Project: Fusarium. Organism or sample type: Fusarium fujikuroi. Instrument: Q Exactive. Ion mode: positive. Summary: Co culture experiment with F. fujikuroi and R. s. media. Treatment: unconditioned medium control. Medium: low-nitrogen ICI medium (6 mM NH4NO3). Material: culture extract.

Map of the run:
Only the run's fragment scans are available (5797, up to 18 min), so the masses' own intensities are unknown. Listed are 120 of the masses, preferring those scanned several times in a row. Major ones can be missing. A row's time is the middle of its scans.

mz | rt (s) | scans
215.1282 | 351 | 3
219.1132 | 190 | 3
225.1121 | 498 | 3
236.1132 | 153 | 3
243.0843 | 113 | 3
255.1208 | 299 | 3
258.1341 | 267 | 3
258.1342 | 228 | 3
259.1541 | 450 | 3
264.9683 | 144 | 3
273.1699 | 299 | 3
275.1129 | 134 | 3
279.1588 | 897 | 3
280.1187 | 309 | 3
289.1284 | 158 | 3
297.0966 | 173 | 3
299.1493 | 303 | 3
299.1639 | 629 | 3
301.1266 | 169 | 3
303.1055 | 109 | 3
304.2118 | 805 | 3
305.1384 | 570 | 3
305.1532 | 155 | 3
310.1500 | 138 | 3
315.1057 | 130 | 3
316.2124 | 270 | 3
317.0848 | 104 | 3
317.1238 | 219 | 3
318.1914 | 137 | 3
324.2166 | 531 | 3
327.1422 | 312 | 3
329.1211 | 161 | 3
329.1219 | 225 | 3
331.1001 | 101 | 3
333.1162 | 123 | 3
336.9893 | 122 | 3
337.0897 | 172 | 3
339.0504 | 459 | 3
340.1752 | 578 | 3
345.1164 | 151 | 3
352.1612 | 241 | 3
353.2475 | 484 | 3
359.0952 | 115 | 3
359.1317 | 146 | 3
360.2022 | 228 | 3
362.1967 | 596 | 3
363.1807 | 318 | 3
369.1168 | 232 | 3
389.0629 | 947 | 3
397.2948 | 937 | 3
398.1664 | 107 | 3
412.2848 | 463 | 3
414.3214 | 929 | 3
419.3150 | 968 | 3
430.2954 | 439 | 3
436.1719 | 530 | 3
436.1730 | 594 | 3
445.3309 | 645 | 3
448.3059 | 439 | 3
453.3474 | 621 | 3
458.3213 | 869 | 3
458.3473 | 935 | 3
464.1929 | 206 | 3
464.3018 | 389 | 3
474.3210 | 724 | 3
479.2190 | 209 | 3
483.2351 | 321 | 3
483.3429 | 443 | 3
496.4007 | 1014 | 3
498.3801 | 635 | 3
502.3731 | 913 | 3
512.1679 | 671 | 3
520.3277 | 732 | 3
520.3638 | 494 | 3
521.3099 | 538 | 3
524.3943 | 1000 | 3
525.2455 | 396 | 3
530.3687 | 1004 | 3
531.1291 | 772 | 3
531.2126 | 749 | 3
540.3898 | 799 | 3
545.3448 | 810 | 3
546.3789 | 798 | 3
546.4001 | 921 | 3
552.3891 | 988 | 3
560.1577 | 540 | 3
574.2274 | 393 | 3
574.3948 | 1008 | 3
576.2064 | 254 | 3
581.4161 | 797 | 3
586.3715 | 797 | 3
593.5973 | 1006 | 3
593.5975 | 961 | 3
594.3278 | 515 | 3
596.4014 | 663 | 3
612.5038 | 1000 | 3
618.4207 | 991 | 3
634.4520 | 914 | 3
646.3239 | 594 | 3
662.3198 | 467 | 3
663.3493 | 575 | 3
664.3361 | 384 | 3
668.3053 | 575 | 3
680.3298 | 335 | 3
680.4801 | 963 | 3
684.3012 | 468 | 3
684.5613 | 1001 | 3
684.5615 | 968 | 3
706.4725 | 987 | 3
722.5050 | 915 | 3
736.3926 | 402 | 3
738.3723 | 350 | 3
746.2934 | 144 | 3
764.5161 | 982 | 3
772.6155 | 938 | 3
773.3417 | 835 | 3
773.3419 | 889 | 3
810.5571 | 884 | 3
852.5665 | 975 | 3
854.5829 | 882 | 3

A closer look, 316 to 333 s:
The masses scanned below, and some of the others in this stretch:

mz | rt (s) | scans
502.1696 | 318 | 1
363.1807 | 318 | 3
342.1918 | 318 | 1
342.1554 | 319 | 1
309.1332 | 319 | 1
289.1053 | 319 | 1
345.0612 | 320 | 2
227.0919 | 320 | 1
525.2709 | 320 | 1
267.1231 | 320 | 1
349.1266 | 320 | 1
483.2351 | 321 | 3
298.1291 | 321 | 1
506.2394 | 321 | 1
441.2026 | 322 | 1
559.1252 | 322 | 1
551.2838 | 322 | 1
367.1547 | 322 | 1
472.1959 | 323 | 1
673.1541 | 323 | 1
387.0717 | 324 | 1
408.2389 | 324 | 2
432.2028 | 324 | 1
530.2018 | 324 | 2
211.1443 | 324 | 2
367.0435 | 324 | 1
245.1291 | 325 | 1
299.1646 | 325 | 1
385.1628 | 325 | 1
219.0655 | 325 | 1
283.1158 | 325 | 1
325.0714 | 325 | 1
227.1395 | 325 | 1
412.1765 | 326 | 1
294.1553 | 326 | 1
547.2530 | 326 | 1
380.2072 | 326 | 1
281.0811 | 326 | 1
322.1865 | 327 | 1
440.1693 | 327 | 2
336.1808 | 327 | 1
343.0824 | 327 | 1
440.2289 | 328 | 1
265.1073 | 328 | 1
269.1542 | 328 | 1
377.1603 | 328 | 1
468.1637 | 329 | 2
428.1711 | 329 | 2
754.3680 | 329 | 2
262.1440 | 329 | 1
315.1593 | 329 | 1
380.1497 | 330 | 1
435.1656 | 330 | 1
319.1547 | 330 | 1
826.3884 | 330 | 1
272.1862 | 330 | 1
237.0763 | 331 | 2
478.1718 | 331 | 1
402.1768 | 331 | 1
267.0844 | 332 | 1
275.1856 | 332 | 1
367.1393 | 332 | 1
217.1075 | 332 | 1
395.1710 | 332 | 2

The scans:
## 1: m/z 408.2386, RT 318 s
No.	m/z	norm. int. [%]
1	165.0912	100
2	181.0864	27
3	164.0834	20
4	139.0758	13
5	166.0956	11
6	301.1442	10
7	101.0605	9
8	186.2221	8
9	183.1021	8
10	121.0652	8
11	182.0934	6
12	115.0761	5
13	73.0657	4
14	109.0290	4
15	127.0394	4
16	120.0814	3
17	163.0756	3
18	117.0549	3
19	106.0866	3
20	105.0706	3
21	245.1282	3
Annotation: Ion C22H34NO6+, likely [M+NH4]+ of C22H30O6; structure open. Estimated probability 0.92.
Fragment ions: 73.0657 C4H9O+ | 101.0605 C5H9O2+ | 115.0761 C6H11O2+ | 121.0652 C8H9O+ | 139.0758 C8H11O2+ | 164.0834 C10H12O2+• | 165.0912 C10H13O2+ | 181.0864 C10H13O3+ | 183.1021 C10H15O3+ | 186.2221 C12H28N+

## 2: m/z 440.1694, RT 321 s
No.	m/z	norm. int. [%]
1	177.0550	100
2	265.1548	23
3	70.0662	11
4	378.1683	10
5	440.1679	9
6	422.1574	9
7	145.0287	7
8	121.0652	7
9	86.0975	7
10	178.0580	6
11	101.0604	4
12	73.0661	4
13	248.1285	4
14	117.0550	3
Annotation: By mass alone: 86.0975 C5H12N+, 70.0662 C4H8N+. Tentative formulas, best first: C16H30N3O9S+, score 0.22.

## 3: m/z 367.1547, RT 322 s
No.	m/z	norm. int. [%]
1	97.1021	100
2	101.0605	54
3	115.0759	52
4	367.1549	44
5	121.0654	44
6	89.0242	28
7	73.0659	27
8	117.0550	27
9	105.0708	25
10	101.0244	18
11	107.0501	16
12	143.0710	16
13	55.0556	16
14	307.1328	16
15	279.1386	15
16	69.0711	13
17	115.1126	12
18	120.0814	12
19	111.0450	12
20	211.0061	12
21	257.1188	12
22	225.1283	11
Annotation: Tentative formulas, best first: C22H23O5+, score 0.72. If C22H23O5+: peaks explained: 307.1328 C20H19O3+, 279.1386 C19H19O2+, 257.1188 C16H17O3+, 225.1283 C16H17O+, 143.0710 C7H11O3+, 121.0654 C8H9O+, 117.0550 C5H9O3+, 115.1126 C7H15O+, 115.0759 C6H11O2+, 111.0450 C6H7O2+, 107.0501 C7H7O+, 105.0708 C8H9+, 101.0605 C5H9O2+, 101.0244 C4H5O3+, 97.1021 C7H13+, 89.0242 C3H5O3+, 73.0659 C4H9O+.

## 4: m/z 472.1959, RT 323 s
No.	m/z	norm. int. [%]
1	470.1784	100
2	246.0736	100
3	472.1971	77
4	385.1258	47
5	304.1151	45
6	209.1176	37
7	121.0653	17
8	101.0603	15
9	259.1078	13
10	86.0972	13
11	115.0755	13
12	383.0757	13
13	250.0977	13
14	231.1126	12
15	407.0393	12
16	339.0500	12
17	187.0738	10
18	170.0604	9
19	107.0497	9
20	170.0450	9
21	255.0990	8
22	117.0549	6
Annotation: By mass alone: 117.0549 C5H9O3+, 107.0497 C7H7O+, 101.0603 C5H9O2+, 86.0972 C5H12N+.

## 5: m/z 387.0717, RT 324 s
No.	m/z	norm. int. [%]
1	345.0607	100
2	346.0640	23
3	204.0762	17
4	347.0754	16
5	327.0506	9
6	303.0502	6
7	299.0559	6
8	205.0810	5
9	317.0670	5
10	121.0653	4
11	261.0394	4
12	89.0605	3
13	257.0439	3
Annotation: Tentative composition C19H15O9+. Estimated probability 0.53.
Fragment ions: 121.0653 C8H9O+ | 299.0559 C16H11O6+ loss of C3H4O3 | 303.0502 C15H11O7+ loss of C4H4O2 | 317.0670 C16H13O7+ loss of C3H2O2 | 327.0506 C17H11O7+ loss of C2H4O2 | 345.0607 C17H13O8+ loss of C2H2O

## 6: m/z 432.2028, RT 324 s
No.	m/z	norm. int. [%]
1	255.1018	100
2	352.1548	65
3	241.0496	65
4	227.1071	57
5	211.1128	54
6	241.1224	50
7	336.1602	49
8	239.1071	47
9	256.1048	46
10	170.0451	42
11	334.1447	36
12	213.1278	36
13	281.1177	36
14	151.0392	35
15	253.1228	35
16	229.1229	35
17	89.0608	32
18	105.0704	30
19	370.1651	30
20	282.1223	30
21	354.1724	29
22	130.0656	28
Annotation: Likely calcium adduct ion: CaC14H37N4O6Cl+. Estimated probability 0.67.

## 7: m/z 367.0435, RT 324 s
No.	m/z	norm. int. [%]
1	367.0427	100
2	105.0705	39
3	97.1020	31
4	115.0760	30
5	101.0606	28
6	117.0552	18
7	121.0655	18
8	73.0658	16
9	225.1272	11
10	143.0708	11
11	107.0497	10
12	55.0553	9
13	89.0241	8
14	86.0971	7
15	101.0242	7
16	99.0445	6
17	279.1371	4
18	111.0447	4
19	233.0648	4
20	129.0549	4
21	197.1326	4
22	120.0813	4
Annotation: By mass alone: 121.0655 C8H9O+, 120.0813 C8H10N+, 117.0552 C5H9O3+, 115.0760 C6H11O2+, 111.0447 C6H7O2+, 107.0497 C7H7O+, 105.0705 C8H9+, 101.0606 C5H9O2+, 101.0242 C4H5O3+, 97.1020 C7H13+, 89.0241 C3H5O3+, 86.0971 C5H12N+, 73.0658 C4H9O+, 55.0553 C4H7+. Tentative formulas, best first: C11H15N2O10S+, score 0.09.

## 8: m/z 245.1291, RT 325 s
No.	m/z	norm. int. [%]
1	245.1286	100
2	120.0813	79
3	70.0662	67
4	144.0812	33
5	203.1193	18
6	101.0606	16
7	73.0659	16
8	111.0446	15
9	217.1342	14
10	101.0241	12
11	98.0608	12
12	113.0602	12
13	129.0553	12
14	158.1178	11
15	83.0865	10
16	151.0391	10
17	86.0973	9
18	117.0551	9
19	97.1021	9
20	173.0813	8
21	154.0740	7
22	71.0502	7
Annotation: Tentative composition C14H17N2O2+. Estimated probability 0.87. Likely class: Carboxylic acids and derivatives.
Candidates for C14H16N2O2 [M+H]+, with the chance of each: cyclo(L-Phe-D-Pro), O=C1NC(Cc2ccccc2)C(=O)N2CCCC12, p=0.34 | something else, p=0.66
Fragment ions: 70.0662 C4H8N+ | 71.0502 C4H7O+ | 73.0659 C4H9O+ | 83.0865 C6H11+ | 86.0973 C5H12N+ | 97.1021 C7H13+ | 98.0608 C5H8NO+ | 101.0606 C5H9O2+ | 111.0446 C6H7O2+ | 113.0602 C6H9O2+ | 120.0813 C8H10N+ | 144.0812 C10H10N+ | 203.1193 C12H15N2O+ loss of C2H2O | 217.1342 C13H17N2O+ loss of CO | 245.1286 C14H17N2O2+ precursor

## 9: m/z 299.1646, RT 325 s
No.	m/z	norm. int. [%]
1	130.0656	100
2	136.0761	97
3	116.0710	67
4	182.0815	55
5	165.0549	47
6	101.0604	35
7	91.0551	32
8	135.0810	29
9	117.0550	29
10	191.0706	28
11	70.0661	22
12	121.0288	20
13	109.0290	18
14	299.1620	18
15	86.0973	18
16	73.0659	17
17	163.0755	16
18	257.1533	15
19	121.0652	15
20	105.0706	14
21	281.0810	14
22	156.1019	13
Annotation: By mass alone: 117.0550 C5H9O3+, 109.0290 C6H5O2+, 105.0706 C8H9+, 101.0604 C5H9O2+, 91.0551 C7H7+, 86.0973 C5H12N+, 73.0659 C4H9O+, 70.0661 C4H8N+.

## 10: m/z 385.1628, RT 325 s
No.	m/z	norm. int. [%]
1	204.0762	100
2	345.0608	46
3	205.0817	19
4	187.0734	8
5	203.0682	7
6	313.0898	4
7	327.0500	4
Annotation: Tentative composition C20H26NaO6+. Estimated probability 0.51.
Fragment ions: 187.0734 C10H12NaO2+ | 203.0682 C10H12NaO3+ | 204.0762 C10H13NaO3+•

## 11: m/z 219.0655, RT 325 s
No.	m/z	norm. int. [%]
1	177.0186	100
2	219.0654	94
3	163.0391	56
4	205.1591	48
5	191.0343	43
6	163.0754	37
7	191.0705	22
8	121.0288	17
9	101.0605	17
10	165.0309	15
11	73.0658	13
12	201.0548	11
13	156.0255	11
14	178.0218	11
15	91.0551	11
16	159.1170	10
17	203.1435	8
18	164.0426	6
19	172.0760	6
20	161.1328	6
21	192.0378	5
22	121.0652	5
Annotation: Composition C12H11O4+; not identified further. Estimated probability 0.99.
Fragment ions: 91.0551 C7H7+ | 121.0288 C7H5O2+ loss of C5H6O2 | 121.0652 C8H9O+ loss of C4H2O3 | 163.0391 C9H7O3+ loss of C3H4O | 163.0754 C10H11O2+ loss of C2O2 | 177.0186 C9H5O4+ loss of C3H6 | 191.0343 C10H7O4+ loss of C2H4 | 191.0705 C11H11O3+ loss of CO | 201.0548 C12H9O3+ loss of H2O | 219.0654 C12H11O4+ precursor

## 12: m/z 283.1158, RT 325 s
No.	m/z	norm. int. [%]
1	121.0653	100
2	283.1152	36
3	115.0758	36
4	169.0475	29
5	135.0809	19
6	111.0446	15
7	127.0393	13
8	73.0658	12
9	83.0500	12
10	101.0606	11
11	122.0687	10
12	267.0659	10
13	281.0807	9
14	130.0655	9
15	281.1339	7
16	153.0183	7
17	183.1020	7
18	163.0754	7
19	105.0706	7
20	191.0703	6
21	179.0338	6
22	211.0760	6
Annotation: Tentative composition C12H20NaO6+. This scan alone may not settle the call. Estimated probability 0.73.
Fragment ions: 73.0658 C4H9O+ | 83.0500 C5H7O+ | 101.0606 C5H9O2+ | 105.0706 C8H9+ | 111.0446 C6H7O2+ | 115.0758 C6H11O2+ | 121.0653 C8H9O+ | 127.0393 C6H7O3+ | 135.0809 C9H11O+ | 153.0183 C7H5O4+ | 163.0754 C10H11O2+ | 169.0475 C6H10NaO4+ | 183.1020 C10H15O3+ | 191.0703 C11H11O3+ | 283.1152 C12H20NaO6+ precursor

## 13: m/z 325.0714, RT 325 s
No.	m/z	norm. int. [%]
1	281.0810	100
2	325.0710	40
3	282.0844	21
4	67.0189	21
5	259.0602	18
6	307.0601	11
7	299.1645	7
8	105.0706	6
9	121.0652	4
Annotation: Level 4: C18H13O6+.
Fragment ions: 67.0189 C4H3O+ | 259.0602 C14H11O5+ loss of C4H2O | 281.0810 C17H13O4+ loss of CO2 | 307.0601 C18H11O5+ loss of H2O | 325.0710 C18H13O6+ precursor

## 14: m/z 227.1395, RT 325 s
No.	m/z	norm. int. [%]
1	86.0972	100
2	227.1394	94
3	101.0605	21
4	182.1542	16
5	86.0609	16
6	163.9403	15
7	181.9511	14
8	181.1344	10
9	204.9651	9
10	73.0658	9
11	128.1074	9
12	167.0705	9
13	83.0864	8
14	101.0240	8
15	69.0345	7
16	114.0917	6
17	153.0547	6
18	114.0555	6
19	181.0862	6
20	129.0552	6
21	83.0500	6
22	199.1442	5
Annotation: Tentative composition C11H19N2O3+. Estimated probability 0.84. Likely class: Carboxylic acids and derivatives.
Fragment ions: 69.0345 C4H5O+ | 73.0658 C4H9O+ | 83.0500 C5H7O+ | 83.0864 C6H11+ | 86.0609 C4H8NO+ | 86.0972 C5H12N+ | 101.0240 C4H5O3+ | 101.0605 C5H9O2+ | 114.0555 C5H8NO2+ | 114.0917 C6H12NO+ | 128.1074 C7H14NO+ loss of C4H5NO2 | 129.0552 C6H9O3+ loss of C5H10N2 | 153.0547 C8H9O3+ loss of C3H10N2 | 167.0705 C9H11O3+ loss of C2H8N2 | 181.0862 C10H13O3+ loss of CH6N2 | 181.1344 C10H17N2O+ loss of CH2O2 | 199.1442 C10H19N2O2+ loss of CO | 227.1394 C11H19N2O3+ precursor

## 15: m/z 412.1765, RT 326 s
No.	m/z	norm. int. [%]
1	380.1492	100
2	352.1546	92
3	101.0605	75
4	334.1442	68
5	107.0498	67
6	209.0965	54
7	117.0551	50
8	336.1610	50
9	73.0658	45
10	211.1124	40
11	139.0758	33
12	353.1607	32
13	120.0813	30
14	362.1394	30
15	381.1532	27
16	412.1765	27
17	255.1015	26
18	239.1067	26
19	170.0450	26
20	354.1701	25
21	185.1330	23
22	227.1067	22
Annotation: Likely calcium adduct ion: CaC16H35NO6Cl+. Estimated probability 0.50.

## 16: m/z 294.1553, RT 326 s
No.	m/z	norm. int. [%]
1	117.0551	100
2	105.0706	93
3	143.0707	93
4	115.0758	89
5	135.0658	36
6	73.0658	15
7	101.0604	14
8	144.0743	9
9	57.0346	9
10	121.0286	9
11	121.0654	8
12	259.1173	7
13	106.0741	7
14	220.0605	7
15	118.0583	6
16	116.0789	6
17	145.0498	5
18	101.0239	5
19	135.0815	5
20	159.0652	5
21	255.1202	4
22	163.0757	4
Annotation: Ion C12H24NO7+, likely [M+NH4]+ of C12H20O7; structure open. This scan alone may not settle the call. Estimated probability 0.79.
Fragment ions: 57.0346 C3H5O+ | 73.0658 C4H9O+ | 101.0239 C4H5O3+ | 101.0604 C5H9O2+ | 105.0706 C8H9+ | 115.0758 C6H11O2+ | 117.0551 C5H9O3+ | 121.0286 C7H5O2+ | 121.0654 C8H9O+ | 135.0658 C5H11O4+ | 135.0815 C9H11O+ | 143.0707 C7H11O3+ | 145.0498 C6H9O4+ | 159.0652 C7H11O4+ | 163.0757 C10H11O2+ | 259.1173 C12H19O6+ loss of H2O + NH3

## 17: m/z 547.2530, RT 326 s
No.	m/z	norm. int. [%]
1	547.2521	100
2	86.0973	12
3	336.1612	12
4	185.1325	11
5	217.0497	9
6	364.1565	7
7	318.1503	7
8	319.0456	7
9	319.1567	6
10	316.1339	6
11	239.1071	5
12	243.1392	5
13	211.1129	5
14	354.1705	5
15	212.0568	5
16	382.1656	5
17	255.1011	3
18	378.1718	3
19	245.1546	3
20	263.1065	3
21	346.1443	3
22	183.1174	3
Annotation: By mass alone: 86.0973 C5H12N+.

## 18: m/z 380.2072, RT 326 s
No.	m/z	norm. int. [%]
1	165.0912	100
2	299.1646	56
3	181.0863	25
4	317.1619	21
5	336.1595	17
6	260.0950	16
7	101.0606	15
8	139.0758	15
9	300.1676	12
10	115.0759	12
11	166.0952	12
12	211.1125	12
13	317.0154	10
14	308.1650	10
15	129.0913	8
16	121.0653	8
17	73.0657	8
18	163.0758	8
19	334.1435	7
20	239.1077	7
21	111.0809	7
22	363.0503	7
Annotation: Composition C20H30NO6+; not identified further. Estimated probability 0.94.
Fragment ions: 73.0657 C4H9O+ | 101.0606 C5H9O2+ | 111.0809 C7H11O+ | 115.0759 C6H11O2+ | 121.0653 C8H9O+ | 129.0913 C7H13O2+ | 139.0758 C8H11O2+ | 163.0758 C10H11O2+ | 165.0912 C10H13O2+ | 181.0863 C10H13O3+ | 299.1646 C19H23O3+ | 308.1650 C20H22NO2+ | 317.1619 C18H23NO4+• | 336.1595 C18H24O6+•

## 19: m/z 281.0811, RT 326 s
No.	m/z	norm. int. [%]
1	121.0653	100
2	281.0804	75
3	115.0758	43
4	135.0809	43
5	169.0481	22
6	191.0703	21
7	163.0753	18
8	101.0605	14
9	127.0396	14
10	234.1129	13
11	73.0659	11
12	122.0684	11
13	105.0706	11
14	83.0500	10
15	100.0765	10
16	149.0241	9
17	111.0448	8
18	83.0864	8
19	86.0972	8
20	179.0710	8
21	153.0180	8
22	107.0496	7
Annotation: By mass alone: 127.0396 C6H7O3+, 111.0448 C6H7O2+, 101.0605 C5H9O2+, 100.0765 C5H10NO+, 86.0972 C5H12N+, 83.0864 C6H11+, 83.0500 C5H7O+, 73.0659 C4H9O+.

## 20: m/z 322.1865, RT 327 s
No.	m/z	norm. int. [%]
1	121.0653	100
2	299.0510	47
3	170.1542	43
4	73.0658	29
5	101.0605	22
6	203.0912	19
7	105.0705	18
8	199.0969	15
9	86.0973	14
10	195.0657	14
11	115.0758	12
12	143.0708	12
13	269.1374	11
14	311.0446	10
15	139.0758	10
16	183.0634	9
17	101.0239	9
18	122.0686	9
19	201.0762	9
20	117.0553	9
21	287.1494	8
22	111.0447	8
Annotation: Composition C14H28NO7+; not identified further. This scan alone may not settle the call. Estimated probability 0.92.
Fragment ions: 73.0658 C4H9O+ | 101.0239 C4H5O3+ | 101.0605 C5H9O2+ | 105.0705 C8H9+ | 111.0447 C6H7O2+ | 115.0758 C6H11O2+ | 117.0553 C5H9O3+ | 121.0653 C8H9O+ | 139.0758 C8H11O2+ | 143.0708 C7H11O3+ | 170.1542 C10H20NO+ | 203.0912 C9H15O5+ | 287.1494 C14H23O6+ loss of H2O + NH3

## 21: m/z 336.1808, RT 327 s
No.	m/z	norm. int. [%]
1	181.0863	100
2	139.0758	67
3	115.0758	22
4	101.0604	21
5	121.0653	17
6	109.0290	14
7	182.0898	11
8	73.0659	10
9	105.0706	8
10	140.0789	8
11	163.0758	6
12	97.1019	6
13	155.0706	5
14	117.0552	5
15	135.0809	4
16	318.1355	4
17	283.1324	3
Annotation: Tentative formulas, best first: C18H26NO5+, score 0.72. If C18H26NO5+: peaks explained: 181.0863 C10H13O3+, 163.0758 C10H11O2+, 155.0706 C8H11O3+, 139.0758 C8H11O2+, 135.0809 C9H11O+, 121.0653 C8H9O+, 117.0552 C5H9O3+, 115.0758 C6H11O2+, 109.0290 C6H5O2+, 105.0706 C8H9+, 101.0604 C5H9O2+, 97.1019 C7H13+, 73.0659 C4H9O+.

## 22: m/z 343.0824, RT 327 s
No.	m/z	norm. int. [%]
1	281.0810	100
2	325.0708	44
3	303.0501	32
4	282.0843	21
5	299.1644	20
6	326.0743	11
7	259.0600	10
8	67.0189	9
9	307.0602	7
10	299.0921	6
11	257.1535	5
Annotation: Tentative composition C18H15O7+. Estimated probability 0.59.
Fragment ions: 67.0189 C4H3O+ | 259.0600 C14H11O5+ loss of C4H4O2 | 281.0810 C17H13O4+ loss of CH2O3 | 299.0921 C17H15O5+ loss of CO2 | 303.0501 C15H11O7+ loss of C3H4 | 307.0602 C18H11O5+ loss of 2 H2O | 325.0708 C18H13O6+ loss of H2O

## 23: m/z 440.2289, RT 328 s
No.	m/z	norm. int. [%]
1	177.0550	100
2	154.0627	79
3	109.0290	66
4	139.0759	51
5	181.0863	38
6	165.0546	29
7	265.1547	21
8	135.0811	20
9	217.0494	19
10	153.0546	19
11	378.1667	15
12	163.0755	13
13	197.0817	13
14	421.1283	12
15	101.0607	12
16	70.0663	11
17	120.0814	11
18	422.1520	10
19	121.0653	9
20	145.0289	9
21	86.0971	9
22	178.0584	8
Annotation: By mass alone: 135.0811 C9H11O+, 120.0814 C8H10N+, 109.0290 C6H5O2+, 101.0607 C5H9O2+, 86.0971 C5H12N+, 70.0663 C4H8N+. Tentative formulas, best first: C22H34NO8+, score 0.41.

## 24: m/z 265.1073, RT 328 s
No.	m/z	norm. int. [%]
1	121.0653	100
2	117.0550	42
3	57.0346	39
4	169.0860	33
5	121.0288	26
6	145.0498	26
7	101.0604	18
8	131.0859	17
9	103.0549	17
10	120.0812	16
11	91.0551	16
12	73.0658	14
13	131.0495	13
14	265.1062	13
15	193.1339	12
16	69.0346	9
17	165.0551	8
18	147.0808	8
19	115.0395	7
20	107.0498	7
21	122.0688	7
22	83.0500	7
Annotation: Neutral losses: C6H10O5 to 103.0549. Tentative formulas, best first: C14H17O5+, score 0.86. If C14H17O5+: assigned ions: 169.0860 C9H13O3+, 165.0551 C9H9O3+, 147.0808 C10H11O+, 145.0498 C6H9O4+, 131.0859 C10H11+, 131.0495 C9H7O+, 121.0653 C8H9O+, 121.0288 C7H5O2+, 117.0550 C5H9O3+, 115.0395 C5H7O3+, 107.0498 C7H7O+, 103.0549 C8H7+, 101.0604 C5H9O2+, 91.0551 C7H7+, 83.0500 C5H7O+, 73.0658 C4H9O+, 69.0346 C4H5O+, 57.0346 C3H5O+.

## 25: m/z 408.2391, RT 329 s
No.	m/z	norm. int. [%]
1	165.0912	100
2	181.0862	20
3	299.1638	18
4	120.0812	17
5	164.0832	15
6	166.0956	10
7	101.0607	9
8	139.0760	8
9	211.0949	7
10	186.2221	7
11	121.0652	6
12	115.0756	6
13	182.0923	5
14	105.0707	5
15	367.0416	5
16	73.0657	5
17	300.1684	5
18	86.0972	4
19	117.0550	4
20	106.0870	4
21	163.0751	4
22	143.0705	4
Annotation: Ion C22H34NO6+, likely [M+NH4]+ of C22H30O6; structure open. Estimated probability 0.92.
Fragment ions: 73.0657 C4H9O+ | 101.0607 C5H9O2+ | 105.0707 C8H9+ | 115.0756 C6H11O2+ | 121.0652 C8H9O+ | 139.0760 C8H11O2+ | 164.0832 C10H12O2+• | 165.0912 C10H13O2+ | 181.0862 C10H13O3+ | 186.2221 C12H28N+ | 299.1638 C19H23O3+

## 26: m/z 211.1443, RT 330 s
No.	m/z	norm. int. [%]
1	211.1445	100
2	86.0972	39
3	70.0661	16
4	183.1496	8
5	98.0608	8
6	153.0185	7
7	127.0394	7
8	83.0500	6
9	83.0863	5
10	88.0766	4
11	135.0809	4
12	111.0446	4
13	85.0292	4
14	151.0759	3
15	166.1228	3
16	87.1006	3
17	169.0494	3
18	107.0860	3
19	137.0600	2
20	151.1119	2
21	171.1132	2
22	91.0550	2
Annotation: Likely Cyclo(proline-leucine), CC(C)CC1NC(=O)C2CCCN2C1=O or a close isomer (C11H18N2O2, [M+H]+). Estimated probability 0.80. Likely class: Carboxylic acids and derivatives.
Candidates for C11H18N2O2 [M+H]+, with the chance of each: Cyclo(proline-leucine), CC(C)CC1NC(=O)C2CCCN2C1=O, p=0.44 | something else, p=0.56
Fragment ions: 70.0661 C4H8N+ | 83.0500 C5H7O+ | 83.0863 C6H11+ | 85.0292 C4H5O2+ | 86.0972 C5H12N+ | 88.0766 C4H10NO+ | 91.0550 C7H7+ | 98.0608 C5H8NO+ | 107.0860 C8H11+ | 111.0446 C6H7O2+ | 135.0809 C9H11O+ loss of C2H8N2O | 137.0600 C8H9O2+ loss of C3H10N2 | 151.0759 C9H11O2+ loss of C2H8N2 | 151.1119 C10H15O+ loss of CH4N2O | 166.1228 C10H16NO+ loss of CH3NO | 171.1132 C8H15N2O2+ loss of C3H4 | 183.1496 C10H19N2O+ loss of CO | 211.1445 C11H19N2O2+ precursor

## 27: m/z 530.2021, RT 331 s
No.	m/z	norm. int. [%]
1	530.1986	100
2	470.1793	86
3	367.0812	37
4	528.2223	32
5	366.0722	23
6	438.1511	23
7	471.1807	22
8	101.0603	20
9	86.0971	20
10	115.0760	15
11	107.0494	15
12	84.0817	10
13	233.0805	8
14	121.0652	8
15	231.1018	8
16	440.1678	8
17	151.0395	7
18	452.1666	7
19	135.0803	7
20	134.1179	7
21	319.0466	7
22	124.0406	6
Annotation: By mass alone: 134.1179 C6H16NO2+, 124.0406 C6H6NO2+, 115.0760 C6H11O2+, 101.0603 C5H9O2+, 86.0971 C5H12N+, 84.0817 C5H10N+.

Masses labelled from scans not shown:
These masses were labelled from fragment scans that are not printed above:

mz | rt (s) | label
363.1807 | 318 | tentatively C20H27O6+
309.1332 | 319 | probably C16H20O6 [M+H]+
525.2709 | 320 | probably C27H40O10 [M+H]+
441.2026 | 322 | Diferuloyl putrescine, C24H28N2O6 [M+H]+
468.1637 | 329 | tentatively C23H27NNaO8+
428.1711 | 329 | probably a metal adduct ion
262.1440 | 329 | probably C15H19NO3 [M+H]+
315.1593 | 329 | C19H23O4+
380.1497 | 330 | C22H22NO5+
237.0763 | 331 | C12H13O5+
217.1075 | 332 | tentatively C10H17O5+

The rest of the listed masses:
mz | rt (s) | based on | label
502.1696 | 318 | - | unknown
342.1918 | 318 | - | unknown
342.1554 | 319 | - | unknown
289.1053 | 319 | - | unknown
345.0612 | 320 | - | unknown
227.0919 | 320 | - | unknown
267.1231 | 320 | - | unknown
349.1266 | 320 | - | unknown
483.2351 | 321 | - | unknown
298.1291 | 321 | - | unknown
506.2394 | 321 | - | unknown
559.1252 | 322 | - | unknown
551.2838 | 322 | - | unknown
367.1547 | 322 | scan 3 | unknown
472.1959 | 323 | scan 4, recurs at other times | unknown (perhaps background, or a peak's tail)
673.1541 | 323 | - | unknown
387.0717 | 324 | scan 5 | tentatively C19H15O9+
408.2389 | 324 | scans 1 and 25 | probably C22H30O6 [M+NH4]+
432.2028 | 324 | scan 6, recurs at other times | probably a calcium adduct ion (perhaps background, or a peak's tail)
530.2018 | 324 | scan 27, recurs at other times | unknown (perhaps background, or a peak's tail)
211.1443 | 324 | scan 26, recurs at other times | likely Cyclo(proline-leucine) or an isomer, C11H18N2O2 [M+H]+ (perhaps background, or a peak's tail)
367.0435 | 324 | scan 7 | unknown
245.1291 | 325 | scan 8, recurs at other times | tentatively C14H17N2O2+ (perhaps background, or a peak's tail)
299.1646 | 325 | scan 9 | unknown
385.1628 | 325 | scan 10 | tentatively C20H26NaO6+
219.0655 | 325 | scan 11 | C12H11O4+
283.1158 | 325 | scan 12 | tentatively C12H20NaO6+
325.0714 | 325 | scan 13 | C18H13O6+
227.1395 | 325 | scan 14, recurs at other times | tentatively C11H19N2O3+ (perhaps background, or a peak's tail)
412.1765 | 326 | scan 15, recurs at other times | probably a calcium adduct ion (perhaps background, or a peak's tail)
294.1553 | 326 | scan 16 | probably C12H20O7 [M+NH4]+
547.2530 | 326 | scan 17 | unknown
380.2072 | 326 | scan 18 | C20H30NO6+
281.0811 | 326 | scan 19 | unknown
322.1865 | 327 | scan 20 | probably C14H28NO7+
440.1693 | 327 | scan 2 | unknown
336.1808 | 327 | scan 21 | unknown
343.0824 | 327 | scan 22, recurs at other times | tentatively C18H15O7+ (perhaps background, or a peak's tail)
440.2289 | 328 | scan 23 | unknown
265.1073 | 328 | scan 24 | unknown
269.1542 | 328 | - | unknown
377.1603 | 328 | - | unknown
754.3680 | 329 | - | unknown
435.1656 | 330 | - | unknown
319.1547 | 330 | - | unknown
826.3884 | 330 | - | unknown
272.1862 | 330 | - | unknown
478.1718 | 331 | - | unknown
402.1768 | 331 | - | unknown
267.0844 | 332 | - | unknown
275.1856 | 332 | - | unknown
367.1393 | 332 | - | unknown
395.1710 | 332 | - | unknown